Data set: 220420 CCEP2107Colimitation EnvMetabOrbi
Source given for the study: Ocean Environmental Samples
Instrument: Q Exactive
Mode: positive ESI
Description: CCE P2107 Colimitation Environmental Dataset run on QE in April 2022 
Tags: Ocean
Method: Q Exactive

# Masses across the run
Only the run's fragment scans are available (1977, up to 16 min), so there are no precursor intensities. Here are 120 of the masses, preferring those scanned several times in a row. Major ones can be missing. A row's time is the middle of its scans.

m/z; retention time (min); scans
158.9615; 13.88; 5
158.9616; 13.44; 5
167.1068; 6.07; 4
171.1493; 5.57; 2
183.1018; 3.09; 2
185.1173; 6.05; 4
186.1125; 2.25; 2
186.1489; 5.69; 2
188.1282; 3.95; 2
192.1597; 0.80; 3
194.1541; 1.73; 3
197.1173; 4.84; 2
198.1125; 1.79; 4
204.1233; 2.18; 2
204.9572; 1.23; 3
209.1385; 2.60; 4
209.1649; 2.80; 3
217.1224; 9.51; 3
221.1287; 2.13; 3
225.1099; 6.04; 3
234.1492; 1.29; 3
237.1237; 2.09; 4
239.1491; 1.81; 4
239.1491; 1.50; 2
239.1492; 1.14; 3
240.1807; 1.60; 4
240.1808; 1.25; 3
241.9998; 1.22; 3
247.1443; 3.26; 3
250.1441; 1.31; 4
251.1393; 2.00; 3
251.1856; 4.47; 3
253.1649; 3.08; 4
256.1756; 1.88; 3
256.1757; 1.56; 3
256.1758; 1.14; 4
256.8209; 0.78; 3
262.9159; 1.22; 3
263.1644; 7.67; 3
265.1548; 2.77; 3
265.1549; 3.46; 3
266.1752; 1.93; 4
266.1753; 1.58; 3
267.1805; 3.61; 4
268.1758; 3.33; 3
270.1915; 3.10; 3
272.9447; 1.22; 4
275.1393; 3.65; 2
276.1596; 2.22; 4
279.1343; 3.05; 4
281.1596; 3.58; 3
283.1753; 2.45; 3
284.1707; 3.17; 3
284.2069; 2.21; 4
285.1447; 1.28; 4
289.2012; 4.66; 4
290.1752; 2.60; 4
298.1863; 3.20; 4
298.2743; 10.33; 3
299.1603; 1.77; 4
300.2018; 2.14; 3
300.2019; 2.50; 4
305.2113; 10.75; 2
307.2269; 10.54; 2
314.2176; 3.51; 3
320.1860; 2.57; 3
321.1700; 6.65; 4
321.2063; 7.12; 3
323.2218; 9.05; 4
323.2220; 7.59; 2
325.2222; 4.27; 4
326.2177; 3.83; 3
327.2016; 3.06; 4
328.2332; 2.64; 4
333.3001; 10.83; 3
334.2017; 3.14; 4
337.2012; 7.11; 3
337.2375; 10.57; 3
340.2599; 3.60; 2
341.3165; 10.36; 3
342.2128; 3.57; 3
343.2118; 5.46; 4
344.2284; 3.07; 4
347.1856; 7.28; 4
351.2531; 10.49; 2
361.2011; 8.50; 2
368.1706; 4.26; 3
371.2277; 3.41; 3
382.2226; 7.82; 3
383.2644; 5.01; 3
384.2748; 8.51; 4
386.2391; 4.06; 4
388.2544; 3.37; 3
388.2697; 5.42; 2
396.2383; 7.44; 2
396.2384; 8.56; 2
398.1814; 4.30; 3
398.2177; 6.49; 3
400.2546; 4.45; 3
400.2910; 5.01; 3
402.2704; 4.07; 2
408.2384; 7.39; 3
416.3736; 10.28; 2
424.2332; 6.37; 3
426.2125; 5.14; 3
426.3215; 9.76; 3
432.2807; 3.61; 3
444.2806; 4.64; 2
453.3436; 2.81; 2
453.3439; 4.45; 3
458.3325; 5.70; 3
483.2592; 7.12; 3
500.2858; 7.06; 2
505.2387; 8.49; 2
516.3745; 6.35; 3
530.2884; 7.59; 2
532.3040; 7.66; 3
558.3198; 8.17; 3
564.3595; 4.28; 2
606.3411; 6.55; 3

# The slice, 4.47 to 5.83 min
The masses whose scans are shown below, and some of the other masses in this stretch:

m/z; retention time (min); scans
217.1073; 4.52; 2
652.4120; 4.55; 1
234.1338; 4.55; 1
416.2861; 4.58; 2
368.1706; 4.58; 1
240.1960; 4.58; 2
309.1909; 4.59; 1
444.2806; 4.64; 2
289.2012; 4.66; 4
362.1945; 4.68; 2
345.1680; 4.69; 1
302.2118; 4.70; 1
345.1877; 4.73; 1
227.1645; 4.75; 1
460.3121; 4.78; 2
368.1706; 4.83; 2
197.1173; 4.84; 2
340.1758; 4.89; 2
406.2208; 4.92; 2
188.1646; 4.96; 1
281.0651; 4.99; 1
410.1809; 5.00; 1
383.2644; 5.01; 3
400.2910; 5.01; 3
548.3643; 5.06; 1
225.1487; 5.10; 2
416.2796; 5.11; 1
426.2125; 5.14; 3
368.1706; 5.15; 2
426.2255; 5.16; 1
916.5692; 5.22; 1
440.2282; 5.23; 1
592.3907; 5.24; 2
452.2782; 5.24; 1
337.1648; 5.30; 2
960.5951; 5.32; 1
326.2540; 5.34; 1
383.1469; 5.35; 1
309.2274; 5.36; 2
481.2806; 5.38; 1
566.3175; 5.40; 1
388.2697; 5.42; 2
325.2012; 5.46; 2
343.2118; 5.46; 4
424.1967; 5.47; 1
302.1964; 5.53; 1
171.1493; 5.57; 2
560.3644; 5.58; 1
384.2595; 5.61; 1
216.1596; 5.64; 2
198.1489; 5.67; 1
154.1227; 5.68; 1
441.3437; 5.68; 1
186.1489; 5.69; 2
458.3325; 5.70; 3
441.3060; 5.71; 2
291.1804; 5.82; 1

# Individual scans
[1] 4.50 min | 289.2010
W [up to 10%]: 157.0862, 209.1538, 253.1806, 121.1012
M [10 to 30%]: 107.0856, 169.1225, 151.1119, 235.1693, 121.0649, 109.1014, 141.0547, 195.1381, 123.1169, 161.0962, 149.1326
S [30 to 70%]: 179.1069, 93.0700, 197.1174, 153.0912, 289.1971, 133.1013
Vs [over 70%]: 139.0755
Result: Composition C15H29O5+; not identified further.
Peak assignments: m/z 253.1806 C15H25O3+ (loss of 2 H2O) | m/z 235.1693 C15H23O2+ (loss of 3 H2O) | m/z 209.1538 C13H21O2+ | m/z 195.1381 C12H19O2+ | m/z 169.1225 C10H17O2+ (loss of C5H12O3) | m/z 157.0862 C8H13O3+ (loss of C7H16O2) | m/z 153.0912 C9H13O2+ | m/z 151.1119 C10H15O+ | m/z 149.1326 C11H17+ | m/z 141.0547 C7H9O3+ | m/z 139.0755 C8H11O2+ | m/z 133.1013 C10H13+ | m/z 123.1169 C9H15+ (loss of C6H14O5) | m/z 121.1012 C9H13+ | m/z 121.0649 C8H9O+ | m/z 109.1014 C8H13+ (loss of C7H16O5) | m/z 107.0856 C8H11+ | m/z 93.0700 C7H9+

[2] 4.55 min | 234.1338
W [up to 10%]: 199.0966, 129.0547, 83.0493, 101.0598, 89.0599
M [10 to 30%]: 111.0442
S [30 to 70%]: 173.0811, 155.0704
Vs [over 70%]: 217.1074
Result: Composition C10H20NO5+; not identified further.
Peak assignments: m/z 217.1074 C10H17O5+ (loss of NH3) | m/z 199.0966 C10H15O4+ (loss of H2O + NH3) | m/z 173.0811 C8H13O4+ (loss of C2H7NO) | m/z 155.0704 C8H11O3+ | m/z 129.0547 C6H9O3+ (loss of C4H11NO2) | m/z 111.0442 C6H7O2+

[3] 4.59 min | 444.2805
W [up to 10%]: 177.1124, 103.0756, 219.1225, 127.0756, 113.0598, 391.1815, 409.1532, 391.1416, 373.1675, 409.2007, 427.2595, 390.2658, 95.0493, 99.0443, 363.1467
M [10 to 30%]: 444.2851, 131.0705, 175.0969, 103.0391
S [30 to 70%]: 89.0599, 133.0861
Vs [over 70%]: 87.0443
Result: Ion C19H42NO10+, likely [M+NH4]+ of C19H38O10; structure open.
Peak assignments: m/z 444.2851 precursor | m/z 219.1225 C10H19O5+ | m/z 177.1124 C8H17O4+ | m/z 175.0969 C8H15O4+ | m/z 133.0861 C6H13O3+ | m/z 131.0705 C6H11O3+ | m/z 127.0756 C7H11O2+ | m/z 113.0598 C6H9O2+ | m/z 103.0756 C5H11O2+ | m/z 103.0391 C4H7O3+ | m/z 89.0599 C4H9O2+ | m/z 87.0443 C4H7O2+

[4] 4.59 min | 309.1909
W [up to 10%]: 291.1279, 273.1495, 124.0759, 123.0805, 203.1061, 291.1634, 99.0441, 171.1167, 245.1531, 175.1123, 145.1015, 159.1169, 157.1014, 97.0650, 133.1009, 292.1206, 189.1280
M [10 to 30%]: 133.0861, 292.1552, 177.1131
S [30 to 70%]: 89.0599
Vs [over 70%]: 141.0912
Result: Ion C14H29O7+, likely [M+H]+ of C14H28O7; structure open.
Peak assignments: m/z 189.1280 C13H17O+ | m/z 177.1131 C8H17O4+ (loss of C6H12O3) | m/z 175.1123 C12H15O+ | m/z 159.1169 C12H15+ | m/z 157.1014 C12H13+ | m/z 145.1015 C11H13+ | m/z 141.0912 C8H13O2+ | m/z 133.1009 C10H13+ | m/z 133.0861 C6H13O3+ (loss of C8H16O4) | m/z 123.0805 C8H11O+ | m/z 99.0441 C5H7O2+ | m/z 97.0650 C6H9O+ | m/z 89.0599 C4H9O2+

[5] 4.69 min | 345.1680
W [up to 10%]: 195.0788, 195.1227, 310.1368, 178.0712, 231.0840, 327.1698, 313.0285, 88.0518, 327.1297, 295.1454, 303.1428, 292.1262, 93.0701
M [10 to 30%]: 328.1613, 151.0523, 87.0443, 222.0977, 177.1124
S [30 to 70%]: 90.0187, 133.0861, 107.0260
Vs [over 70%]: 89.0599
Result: Tentatively OCCOCCOCCOCCOCCOCCOCCCl (C14H29ClO7, [M+H]+). Likely class: Organooxygen compounds.
Peak assignments: m/z 195.1227 C8H19O5+ (loss of C6H11ClO2) | m/z 195.0788 C8H16ClO3+ (loss of C6H14O4) | m/z 177.1124 C8H17O4+ (loss of C6H13ClO3) | m/z 151.0523 C6H12ClO2+ (loss of C8H18O5) | m/z 133.0861 C6H13O3+ | m/z 107.0260 C4H8ClO+ | m/z 89.0599 C4H9O2+ | m/z 87.0443 C4H7O2+
Possible structures for C14H29ClO7 [M+H]+ (probability): OCCOCCOCCOCCOCCOCCOCCCl (0.56) | none of these (0.44)

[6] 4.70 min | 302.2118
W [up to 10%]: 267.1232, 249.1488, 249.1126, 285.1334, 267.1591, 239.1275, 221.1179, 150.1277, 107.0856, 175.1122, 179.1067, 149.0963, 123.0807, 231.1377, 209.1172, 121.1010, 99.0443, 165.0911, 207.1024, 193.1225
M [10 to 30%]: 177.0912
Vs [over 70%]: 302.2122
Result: Tentative composition C19H28NO2+.
Peak assignments: m/z 302.2122 precursor | m/z 231.1377 C15H19O2+ (loss of C4H9N) | m/z 193.1225 C12H17O2+ (loss of C7H11N) | m/z 179.1067 C11H15O2+ (loss of C8H13N) | m/z 177.0912 C11H13O2+ (loss of C8H15N) | m/z 175.1122 C12H15O+ (loss of C7H13NO) | m/z 165.0911 C10H13O2+ (loss of C9H15N) | m/z 150.1277 C10H16N+ (loss of C9H12O2) | m/z 149.0963 C10H13O+ (loss of C9H15NO) | m/z 123.0807 C8H11O+ (loss of C11H17NO) | m/z 121.1010 C9H13+ (loss of C10H15NO2) | m/z 107.0856 C8H11+ (loss of C11H17NO2) | m/z 99.0443 C5H7O2+

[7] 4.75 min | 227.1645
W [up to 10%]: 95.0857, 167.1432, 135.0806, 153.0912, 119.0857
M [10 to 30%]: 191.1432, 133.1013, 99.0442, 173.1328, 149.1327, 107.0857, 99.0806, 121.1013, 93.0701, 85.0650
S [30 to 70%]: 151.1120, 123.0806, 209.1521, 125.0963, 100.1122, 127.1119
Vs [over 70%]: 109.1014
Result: Ion C13H23O3+, likely [M+H]+ of C13H22O3; structure open.
Peak assignments: m/z 191.1432 C13H19O+ (loss of 2 H2O) | m/z 173.1328 C13H17+ (loss of 3 H2O) | m/z 167.1432 C11H19O+ (loss of C2H4O2) | m/z 153.0912 C9H13O2+ (loss of C4H10O) | m/z 151.1120 C10H15O+ (loss of C3H8O2) | m/z 149.1327 C11H17+ (loss of C2H6O3) | m/z 133.1013 C10H13+ | m/z 127.1119 C8H15O+ (loss of C5H8O2) | m/z 125.0963 C8H13O+ (loss of C5H10O2) | m/z 123.0806 C8H11O+ (loss of C5H12O2) | m/z 121.1013 C9H13+ (loss of C4H10O3) | m/z 119.0857 C9H11+ | m/z 109.1014 C8H13+ (loss of C5H10O3) | m/z 107.0857 C8H11+ (loss of C5H12O3) | m/z 99.0806 C6H11O+ (loss of C7H12O2) | m/z 99.0442 C5H7O2+ (loss of C8H16O) | m/z 95.0857 C7H11+ (loss of C6H12O3) | m/z 93.0701 C7H9+ (loss of C6H14O3) | m/z 85.0650 C5H9O+ (loss of C8H14O2)
Possible structures for C13H22O3 [M+H]+ (probability): 6,6-dimethyl-2,5,10-undecanetrione, CC(=O)CCCC(C)(C)C(=O)CCC(C)=O (0.19) | none of these (0.81)

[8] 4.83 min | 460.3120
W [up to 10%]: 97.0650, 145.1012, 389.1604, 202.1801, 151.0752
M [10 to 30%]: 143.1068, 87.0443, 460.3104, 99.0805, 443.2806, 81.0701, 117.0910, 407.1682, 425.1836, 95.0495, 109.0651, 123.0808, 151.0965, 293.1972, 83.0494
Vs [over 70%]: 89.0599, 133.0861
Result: Ion C20H46NO10+, likely [M+NH4]+ of C20H42O10; structure open. Likely class: Organooxygen compounds. A better scan would help confirm this.
Peak assignments: m/z 460.3104 precursor | m/z 202.1801 C11H24NO2+ | m/z 151.0965 C6H15O4+ | m/z 151.0752 C9H11O2+ | m/z 145.1012 C11H13+ | m/z 143.1068 C8H15O2+ | m/z 133.0861 C6H13O3+ | m/z 123.0808 C8H11O+ | m/z 117.0910 C6H13O2+ | m/z 109.0651 C7H9O+ | m/z 99.0805 C6H11O+ | m/z 97.0650 C6H9O+ | m/z 95.0495 C6H7O+ | m/z 89.0599 C4H9O2+ | m/z 87.0443 C4H7O2+ | m/z 83.0494 C5H7O+ | m/z 81.0701 C6H9+

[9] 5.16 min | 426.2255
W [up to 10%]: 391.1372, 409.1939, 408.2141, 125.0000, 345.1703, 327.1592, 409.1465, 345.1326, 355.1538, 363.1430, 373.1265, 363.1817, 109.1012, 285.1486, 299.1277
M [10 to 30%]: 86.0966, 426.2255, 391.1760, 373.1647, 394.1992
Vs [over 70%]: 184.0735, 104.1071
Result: Likely the lipid PC 10:0 (C18H36NO8P, [M+H]+).
Peak assignments: m/z 426.2255 precursor | m/z 408.2141 C18H35NO7P+ (loss of H2O) | m/z 394.1992 C17H33NO7P+ (loss of CH4O) | m/z 184.0735 C5H15NO4P+ | m/z 125.0000 C2H6O4P+ | m/z 104.1071 C5H14NO+ | m/z 86.0966 C5H12N+

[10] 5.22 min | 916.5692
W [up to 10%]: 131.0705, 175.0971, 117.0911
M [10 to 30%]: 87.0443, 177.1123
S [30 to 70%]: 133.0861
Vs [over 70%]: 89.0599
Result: [M+NH4]+ of C40H82O21, probably OCCOCCOCCOCCOCCOCCOCCOCCOCCOCCOCCOCCOCCOCCOCCOCCOCCOCCOCCOCCO. Likely class: Organooxygen compounds.
Peak assignments: m/z 177.1123 C8H17O4+ (*CCOCCOCCOCCO) | m/z 133.0861 C6H13O3+ (*CCOCCOCCO) | m/z 131.0705 C6H11O3+ | m/z 89.0599 C4H9O2+ (*CCOCCO) | m/z 87.0443 C4H7O2+
Possible structures for C40H82O21 [M+NH4]+ (probability): OCCOCCOCCOCCOCCOCCOCCOCCOCCOCCOCCOCCOCCOCCOCCOCCOCCOCCOCCOCCO (0.77) | none of these (0.23)

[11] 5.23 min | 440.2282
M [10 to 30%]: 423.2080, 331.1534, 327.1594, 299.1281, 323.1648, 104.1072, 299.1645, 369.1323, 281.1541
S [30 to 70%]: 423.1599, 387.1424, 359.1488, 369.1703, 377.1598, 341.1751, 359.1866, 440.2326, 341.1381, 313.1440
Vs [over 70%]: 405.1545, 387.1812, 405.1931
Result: Composition C22H34NO8+; not identified further.
Peak assignments: m/z 440.2326 precursor | m/z 387.1812 C22H27O6+ (loss of 2 H2O + NH3) | m/z 377.1598 C20H25O7+ | m/z 369.1703 C22H25O5+ | m/z 359.1866 C21H27O5+ | m/z 359.1488 C20H23O6+ | m/z 341.1751 C21H25O4+ | m/z 341.1381 C20H21O5+ | m/z 331.1534 C19H23O5+ | m/z 327.1594 C20H23O4+ | m/z 323.1648 C21H23O3+ | m/z 313.1440 C19H21O4+ | m/z 299.1645 C19H23O3+ | m/z 281.1541 C19H21O2+

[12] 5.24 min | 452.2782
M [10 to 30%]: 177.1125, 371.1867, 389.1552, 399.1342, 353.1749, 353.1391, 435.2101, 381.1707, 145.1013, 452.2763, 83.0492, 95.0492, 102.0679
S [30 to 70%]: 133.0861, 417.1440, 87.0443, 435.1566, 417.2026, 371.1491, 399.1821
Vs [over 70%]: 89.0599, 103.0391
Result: Small ions: 145.1013 C11H13+, 133.0861 C6H13O3+, 103.0391 C4H7O3+, 95.0492 C6H7O+, 89.0599 C4H9O2+, 87.0443 C4H7O2+, 83.0492 C5H7O+. Formula: undetermined. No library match.

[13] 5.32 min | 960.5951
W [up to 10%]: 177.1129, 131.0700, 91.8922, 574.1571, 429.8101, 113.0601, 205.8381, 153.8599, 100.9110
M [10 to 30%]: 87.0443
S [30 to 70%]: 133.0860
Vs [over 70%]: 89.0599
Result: [M+NH4]+ of C42H86O22, probably OCCOCCOCCOCCOCCOCCOCCOCCOCCOCCOCCOCCOCCOCCOCCOCCOCCOCCOCCOCCOCCO. Likely class: Organooxygen compounds.
Peak assignments: m/z 177.1129 C8H17O4+ (*CCOCCOCCOCCO) | m/z 133.0860 C6H13O3+ (*CCOCCOCCO) | m/z 131.0700 C6H11O3+ | m/z 113.0601 C6H9O2+ | m/z 89.0599 C4H9O2+ (*CCOCCO) | m/z 87.0443 C4H7O2+
Possible structures for C42H86O22 [M+NH4]+ (probability): OCCOCCOCCOCCOCCOCCOCCOCCOCCOCCOCCOCCOCCOCCOCCOCCOCCOCCOCCOCCOCCO (0.76) | none of these (0.24)

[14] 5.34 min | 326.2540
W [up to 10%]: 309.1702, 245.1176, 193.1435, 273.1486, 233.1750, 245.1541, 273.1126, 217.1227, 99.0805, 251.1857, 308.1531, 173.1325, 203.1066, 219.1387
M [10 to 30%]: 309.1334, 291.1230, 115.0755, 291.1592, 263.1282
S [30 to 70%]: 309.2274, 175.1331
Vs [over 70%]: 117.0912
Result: Ion C15H36NO6+, likely [M+NH4]+ of C15H32O6; structure open. Likely class: Organooxygen compounds.
Peak assignments: m/z 309.2274 C15H33O6+ (loss of NH3) | m/z 233.1750 C12H25O4+ | m/z 193.1435 C9H21O4+ (loss of C6H15NO2) | m/z 175.1331 C9H19O3+ | m/z 117.0912 C6H13O2+ | m/z 115.0755 C6H11O2+

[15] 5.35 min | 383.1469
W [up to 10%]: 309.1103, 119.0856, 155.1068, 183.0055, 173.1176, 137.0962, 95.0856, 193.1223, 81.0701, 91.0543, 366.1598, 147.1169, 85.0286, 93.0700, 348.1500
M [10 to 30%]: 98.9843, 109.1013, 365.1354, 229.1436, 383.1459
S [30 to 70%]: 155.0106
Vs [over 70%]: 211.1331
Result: Tentative composition C20H24NaO6+.
Peak assignments: m/z 383.1459 precursor | m/z 365.1354 C20H22NaO5+ (loss of H2O) | m/z 309.1103 C17H18NaO4+ (loss of C3H6O2) | m/z 229.1436 C12H21O4+ (loss of C8H3NaO2) | m/z 211.1331 C12H19O3+ (loss of C8H5NaO3) | m/z 193.1223 C12H17O2+ (loss of C8H7NaO4) | m/z 173.1176 C9H17O3+ | m/z 155.1068 C9H15O2+ | m/z 147.1169 C11H15+ | m/z 137.0962 C9H13O+ | m/z 119.0856 C9H11+ | m/z 109.1013 C8H13+ | m/z 95.0856 C7H11+ | m/z 93.0700 C7H9+ | m/z 91.0543 C7H7+ | m/z 85.0286 C4H5O2+ | m/z 81.0701 C6H9+

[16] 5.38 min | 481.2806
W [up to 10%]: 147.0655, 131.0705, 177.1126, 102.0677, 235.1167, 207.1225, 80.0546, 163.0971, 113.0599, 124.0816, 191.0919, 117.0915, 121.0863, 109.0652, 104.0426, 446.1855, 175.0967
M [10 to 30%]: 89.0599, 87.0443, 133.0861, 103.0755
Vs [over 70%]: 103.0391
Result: Candidate ion formulas, none certain: C26H41O8+, score 0.63. Assuming C26H41O8+: assigned ions: 177.1126 C8H17O4+, 147.0655 C6H11O4+, 133.0861 C6H13O3+, 131.0705 C6H11O3+, 103.0755 C5H11O2+, 103.0391 C4H7O3+, 89.0599 C4H9O2+, 87.0443 C4H7O2+. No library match.

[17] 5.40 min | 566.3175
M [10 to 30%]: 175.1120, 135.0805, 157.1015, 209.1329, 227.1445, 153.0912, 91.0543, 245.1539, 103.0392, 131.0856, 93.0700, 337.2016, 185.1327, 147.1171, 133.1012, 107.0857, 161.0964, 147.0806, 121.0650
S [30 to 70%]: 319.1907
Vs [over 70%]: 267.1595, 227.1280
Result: Small ions: 157.1015 C12H13+, 153.0912 C9H13O2+, 147.1171 C11H15+, 135.0805 C9H11O+, 133.1012 C10H13+, 131.0856 C10H11+, 121.0650 C8H9O+, 107.0857 C8H11+, 103.0392 C4H7O3+, 93.0700 C7H9+, 91.0543 C7H7+. Formula: undetermined. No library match.

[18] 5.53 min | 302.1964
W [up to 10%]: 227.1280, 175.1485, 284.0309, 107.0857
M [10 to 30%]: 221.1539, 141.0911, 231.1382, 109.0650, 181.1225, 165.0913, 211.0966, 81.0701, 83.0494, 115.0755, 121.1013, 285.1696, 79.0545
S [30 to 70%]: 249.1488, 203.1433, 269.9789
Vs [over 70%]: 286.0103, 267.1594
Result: Ion C15H28NO5+, likely [M+NH4]+ of C15H24O5; structure open.
Peak assignments: m/z 285.1696 C15H25O5+ (loss of NH3) | m/z 267.1594 C15H23O4+ (loss of H2O + NH3) | m/z 249.1488 C15H21O3+ (loss of 2 H2O + NH3) | m/z 231.1382 C15H19O2+ | m/z 227.1280 C12H19O4+ (loss of C3H9NO) | m/z 221.1539 C14H21O2+ | m/z 203.1433 C14H19O+ | m/z 181.1225 C11H17O2+ (loss of C4H11NO3) | m/z 175.1485 C13H19+ | m/z 165.0913 C10H13O2+ | m/z 141.0911 C8H13O2+ (loss of C7H15NO3) | m/z 121.1013 C9H13+ (loss of C6H15NO5) | m/z 115.0755 C6H11O2+ (loss of C9H17NO3) | m/z 109.0650 C7H9O+ (loss of C8H19NO4) | m/z 107.0857 C8H11+ (loss of C7H17NO5) | m/z 83.0494 C5H7O+ | m/z 81.0701 C6H9+ | m/z 79.0545 C6H7+

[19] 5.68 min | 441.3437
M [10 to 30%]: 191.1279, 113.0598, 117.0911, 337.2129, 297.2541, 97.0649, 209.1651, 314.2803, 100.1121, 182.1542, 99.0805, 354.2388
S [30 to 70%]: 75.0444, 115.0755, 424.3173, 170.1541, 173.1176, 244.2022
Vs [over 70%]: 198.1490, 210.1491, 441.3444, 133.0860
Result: Ion C23H45N4O4+, likely [M+H]+ of C23H44N4O4; structure open.
Peak assignments: m/z 441.3444 precursor | m/z 424.3173 C23H42N3O4+ (loss of NH3) | m/z 354.2388 C18H32N3O4+ (loss of C5H13N) | m/z 314.2803 C17H36N3O2+ (loss of C6H9NO2) | m/z 297.2541 C17H33N2O2+ (loss of C6H12N2O2) | m/z 244.2022 C12H26N3O2+ (loss of C11H19NO2) | m/z 210.1491 C12H20NO2+ | m/z 209.1651 C12H21N2O+ | m/z 198.1490 C11H20NO2+ | m/z 191.1279 C9H19O4+ | m/z 182.1542 C11H20NO+ | m/z 173.1176 C9H17O3+ | m/z 170.1541 C10H20NO+ | m/z 117.0911 C6H13O2+ | m/z 115.0755 C6H11O2+ | m/z 113.0598 C6H9O2+ | m/z 100.1121 C6H14N+ | m/z 99.0805 C6H11O+ | m/z 97.0649 C6H9O+ | m/z 75.0444 C3H7O2+

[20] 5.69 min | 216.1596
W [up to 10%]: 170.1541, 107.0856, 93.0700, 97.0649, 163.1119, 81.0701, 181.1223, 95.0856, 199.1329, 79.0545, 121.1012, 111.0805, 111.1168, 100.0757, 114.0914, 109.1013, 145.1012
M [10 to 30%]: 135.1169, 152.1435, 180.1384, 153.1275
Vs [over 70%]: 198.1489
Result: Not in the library, but it fragments like a known compound (CCCC(C)CC(CN)CC(=O)O) offset by +27.9949 = +CO. (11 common, 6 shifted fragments) So [M+H]+ of C11H21NO3. The formula is firmer than the structure.
Peak assignments: m/z 199.1329 C11H19O3+ (loss of NH3) | m/z 198.1489 C11H20NO2+ (loss of H2O) | m/z 181.1223 C11H17O2+ (loss of H2O + NH3) | m/z 180.1384 C11H18NO+ (loss of 2 H2O) | m/z 170.1541 C10H20NO+ (loss of CH2O2) | m/z 163.1119 C11H15O+ (loss of 2 H2O + NH3) | m/z 153.1275 C10H17O+ (loss of CH5NO2) | m/z 152.1435 C10H18N+ (loss of CH2O2 + H2O) | m/z 135.1169 C10H15+ | m/z 111.1168 C8H15+ (loss of C3H7NO3) | m/z 111.0805 C7H11O+ (loss of C4H11NO2) | m/z 109.1013 C8H13+ (loss of C3H9NO3) | m/z 107.0856 C8H11+ | m/z 100.0757 C5H10NO+ (loss of C6H12O2) | m/z 97.0649 C6H9O+ (loss of C5H13NO2) | m/z 95.0856 C7H11+ (loss of C4H11NO3) | m/z 93.0700 C7H9+ | m/z 81.0701 C6H9+ (loss of C5H13NO3) | m/z 79.0545 C6H7+

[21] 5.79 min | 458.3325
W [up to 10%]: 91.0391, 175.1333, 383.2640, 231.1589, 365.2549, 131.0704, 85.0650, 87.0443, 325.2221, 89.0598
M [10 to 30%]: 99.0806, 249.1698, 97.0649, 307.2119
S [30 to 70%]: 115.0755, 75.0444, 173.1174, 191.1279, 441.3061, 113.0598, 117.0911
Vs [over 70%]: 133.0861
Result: Ion C21H48NO9+, likely [M+NH4]+ of C21H44O9; structure open. Likely class: Organooxygen compounds.
Peak assignments: m/z 441.3061 C21H45O9+ (loss of NH3) | m/z 383.2640 C18H39O8+ (loss of C3H9NO) | m/z 365.2549 C18H37O7+ | m/z 249.1698 C12H25O5+ | m/z 231.1589 C12H23O4+ | m/z 191.1279 C9H19O4+ | m/z 175.1333 C9H19O3+ | m/z 173.1174 C9H17O3+ | m/z 133.0861 C6H13O3+ | m/z 117.0911 C6H13O2+ | m/z 115.0755 C6H11O2+ | m/z 113.0598 C6H9O2+ | m/z 99.0806 C6H11O+ | m/z 97.0649 C6H9O+ | m/z 91.0391 C3H7O3+ | m/z 75.0444 C3H7O2+

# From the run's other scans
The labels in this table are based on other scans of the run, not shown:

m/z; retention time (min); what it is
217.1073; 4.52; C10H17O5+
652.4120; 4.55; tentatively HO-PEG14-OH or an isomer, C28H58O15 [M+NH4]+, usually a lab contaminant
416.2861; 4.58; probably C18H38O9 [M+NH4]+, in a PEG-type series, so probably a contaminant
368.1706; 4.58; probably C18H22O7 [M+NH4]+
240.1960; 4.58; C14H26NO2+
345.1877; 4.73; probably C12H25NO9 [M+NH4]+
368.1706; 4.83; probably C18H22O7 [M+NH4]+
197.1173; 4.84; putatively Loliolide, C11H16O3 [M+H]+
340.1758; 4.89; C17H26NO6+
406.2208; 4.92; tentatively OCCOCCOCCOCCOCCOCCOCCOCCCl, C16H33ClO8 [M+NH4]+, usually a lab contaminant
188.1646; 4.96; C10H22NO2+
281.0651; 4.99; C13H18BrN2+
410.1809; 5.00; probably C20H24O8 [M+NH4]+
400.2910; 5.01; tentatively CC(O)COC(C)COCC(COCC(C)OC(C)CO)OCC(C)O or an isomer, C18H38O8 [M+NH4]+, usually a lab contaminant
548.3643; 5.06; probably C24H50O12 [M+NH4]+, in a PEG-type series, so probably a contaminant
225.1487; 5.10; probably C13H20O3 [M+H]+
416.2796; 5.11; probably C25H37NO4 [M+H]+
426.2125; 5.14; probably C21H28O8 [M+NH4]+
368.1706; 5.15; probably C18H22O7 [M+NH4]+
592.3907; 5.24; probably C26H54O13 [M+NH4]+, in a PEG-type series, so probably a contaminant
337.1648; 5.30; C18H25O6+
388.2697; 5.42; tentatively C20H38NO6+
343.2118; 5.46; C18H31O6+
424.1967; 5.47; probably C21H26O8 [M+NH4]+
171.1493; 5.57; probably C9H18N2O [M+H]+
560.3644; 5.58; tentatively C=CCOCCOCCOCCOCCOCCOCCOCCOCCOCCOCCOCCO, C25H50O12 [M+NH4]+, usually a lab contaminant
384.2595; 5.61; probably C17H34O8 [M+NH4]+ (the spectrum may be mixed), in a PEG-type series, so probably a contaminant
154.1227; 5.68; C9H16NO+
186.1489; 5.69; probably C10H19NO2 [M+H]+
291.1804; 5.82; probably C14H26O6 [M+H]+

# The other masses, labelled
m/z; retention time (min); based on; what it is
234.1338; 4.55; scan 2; C10H20NO5+
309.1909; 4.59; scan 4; probably C14H28O7 [M+H]+
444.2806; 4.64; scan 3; probably C19H38O10 [M+NH4]+, in a PEG-type series, so probably a contaminant
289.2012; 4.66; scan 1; C15H29O5+
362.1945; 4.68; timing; probably [M+NH4]+ of the molecule that gives 345.1680 (tentatively OCCOCCOCCOCCOCCOCCOCCCl), usually a lab contaminant
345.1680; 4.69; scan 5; tentatively OCCOCCOCCOCCOCCOCCOCCCl, C14H29ClO7 [M+H]+, usually a lab contaminant
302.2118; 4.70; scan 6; tentatively C19H28NO2+
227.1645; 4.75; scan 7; probably C13H22O3 [M+H]+
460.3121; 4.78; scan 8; probably C20H42O10 [M+NH4]+, in a PEG-type series, so probably a contaminant
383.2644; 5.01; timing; probably [M+H]+ of the molecule that gives 400.2910 (tentatively CC(O)COC(C)COCC(COCC(C)OC(C)CO)OCC(C)O or an isomer), usually a lab contaminant
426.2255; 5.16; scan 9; likely PC 10:0, C18H36NO8P [M+H]+
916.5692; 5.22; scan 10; likely OCCOCCOCCOCCOCCOCCOCCOCCOCCOCCOCCOCCOCCOCCOCCOCCOCCOCCOCCOCCO, C40H82O21 [M+NH4]+, usually a lab contaminant
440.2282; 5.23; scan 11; C22H34NO8+
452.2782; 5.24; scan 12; no label
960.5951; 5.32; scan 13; likely OCCOCCOCCOCCOCCOCCOCCOCCOCCOCCOCCOCCOCCOCCOCCOCCOCCOCCOCCOCCOCCO, C42H86O22 [M+NH4]+, usually a lab contaminant
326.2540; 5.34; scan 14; probably C15H32O6 [M+NH4]+
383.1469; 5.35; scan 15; tentatively C20H24NaO6+
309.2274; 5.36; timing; probably [M+H]+ of the molecule that gives 326.2540 (C15H32O6)
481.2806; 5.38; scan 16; no label
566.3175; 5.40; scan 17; no label
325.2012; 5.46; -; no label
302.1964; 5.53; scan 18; probably C15H24O5 [M+NH4]+
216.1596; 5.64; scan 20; probably C11H21NO3 [M+H]+
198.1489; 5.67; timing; probably [M+H-H2O]+ of the molecule that gives 216.1596 (C11H21NO3)
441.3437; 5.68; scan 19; probably C23H44N4O4 [M+H]+
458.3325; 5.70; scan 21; probably C21H44O9 [M+NH4]+
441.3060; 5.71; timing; probably [M+H]+ of the molecule that gives 458.3325 (C21H44O9)

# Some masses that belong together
- At 4.69 min, 2 masses probably come from one molecule, tentatively OCCOCCOCCOCCOCCOCCOCCCl (C14H29ClO7), usually a lab contaminant: 345.1680 [M+H]+ and 362.1945 [M+NH4]+.
- At 5.01 min, 2 masses probably come from one molecule, tentatively CC(O)COC(C)COCC(COCC(C)OC(C)CO)OCC(C)O or an isomer (C18H38O8), usually a lab contaminant: 400.2910 [M+NH4]+ and 383.2644 [M+H]+.
- At 5.34 min, 2 masses probably come from one molecule, C15H32O6: 326.2540 [M+NH4]+ and 309.2274 [M+H]+.
- At 5.64 min, 2 masses probably come from one molecule, C11H21NO3: 216.1596 [M+H]+ and 198.1489 [M+H-H2O]+.
- At 5.70 min, 2 masses probably come from one molecule, C21H44O9: 458.3325 [M+NH4]+ and 441.3060 [M+H]+.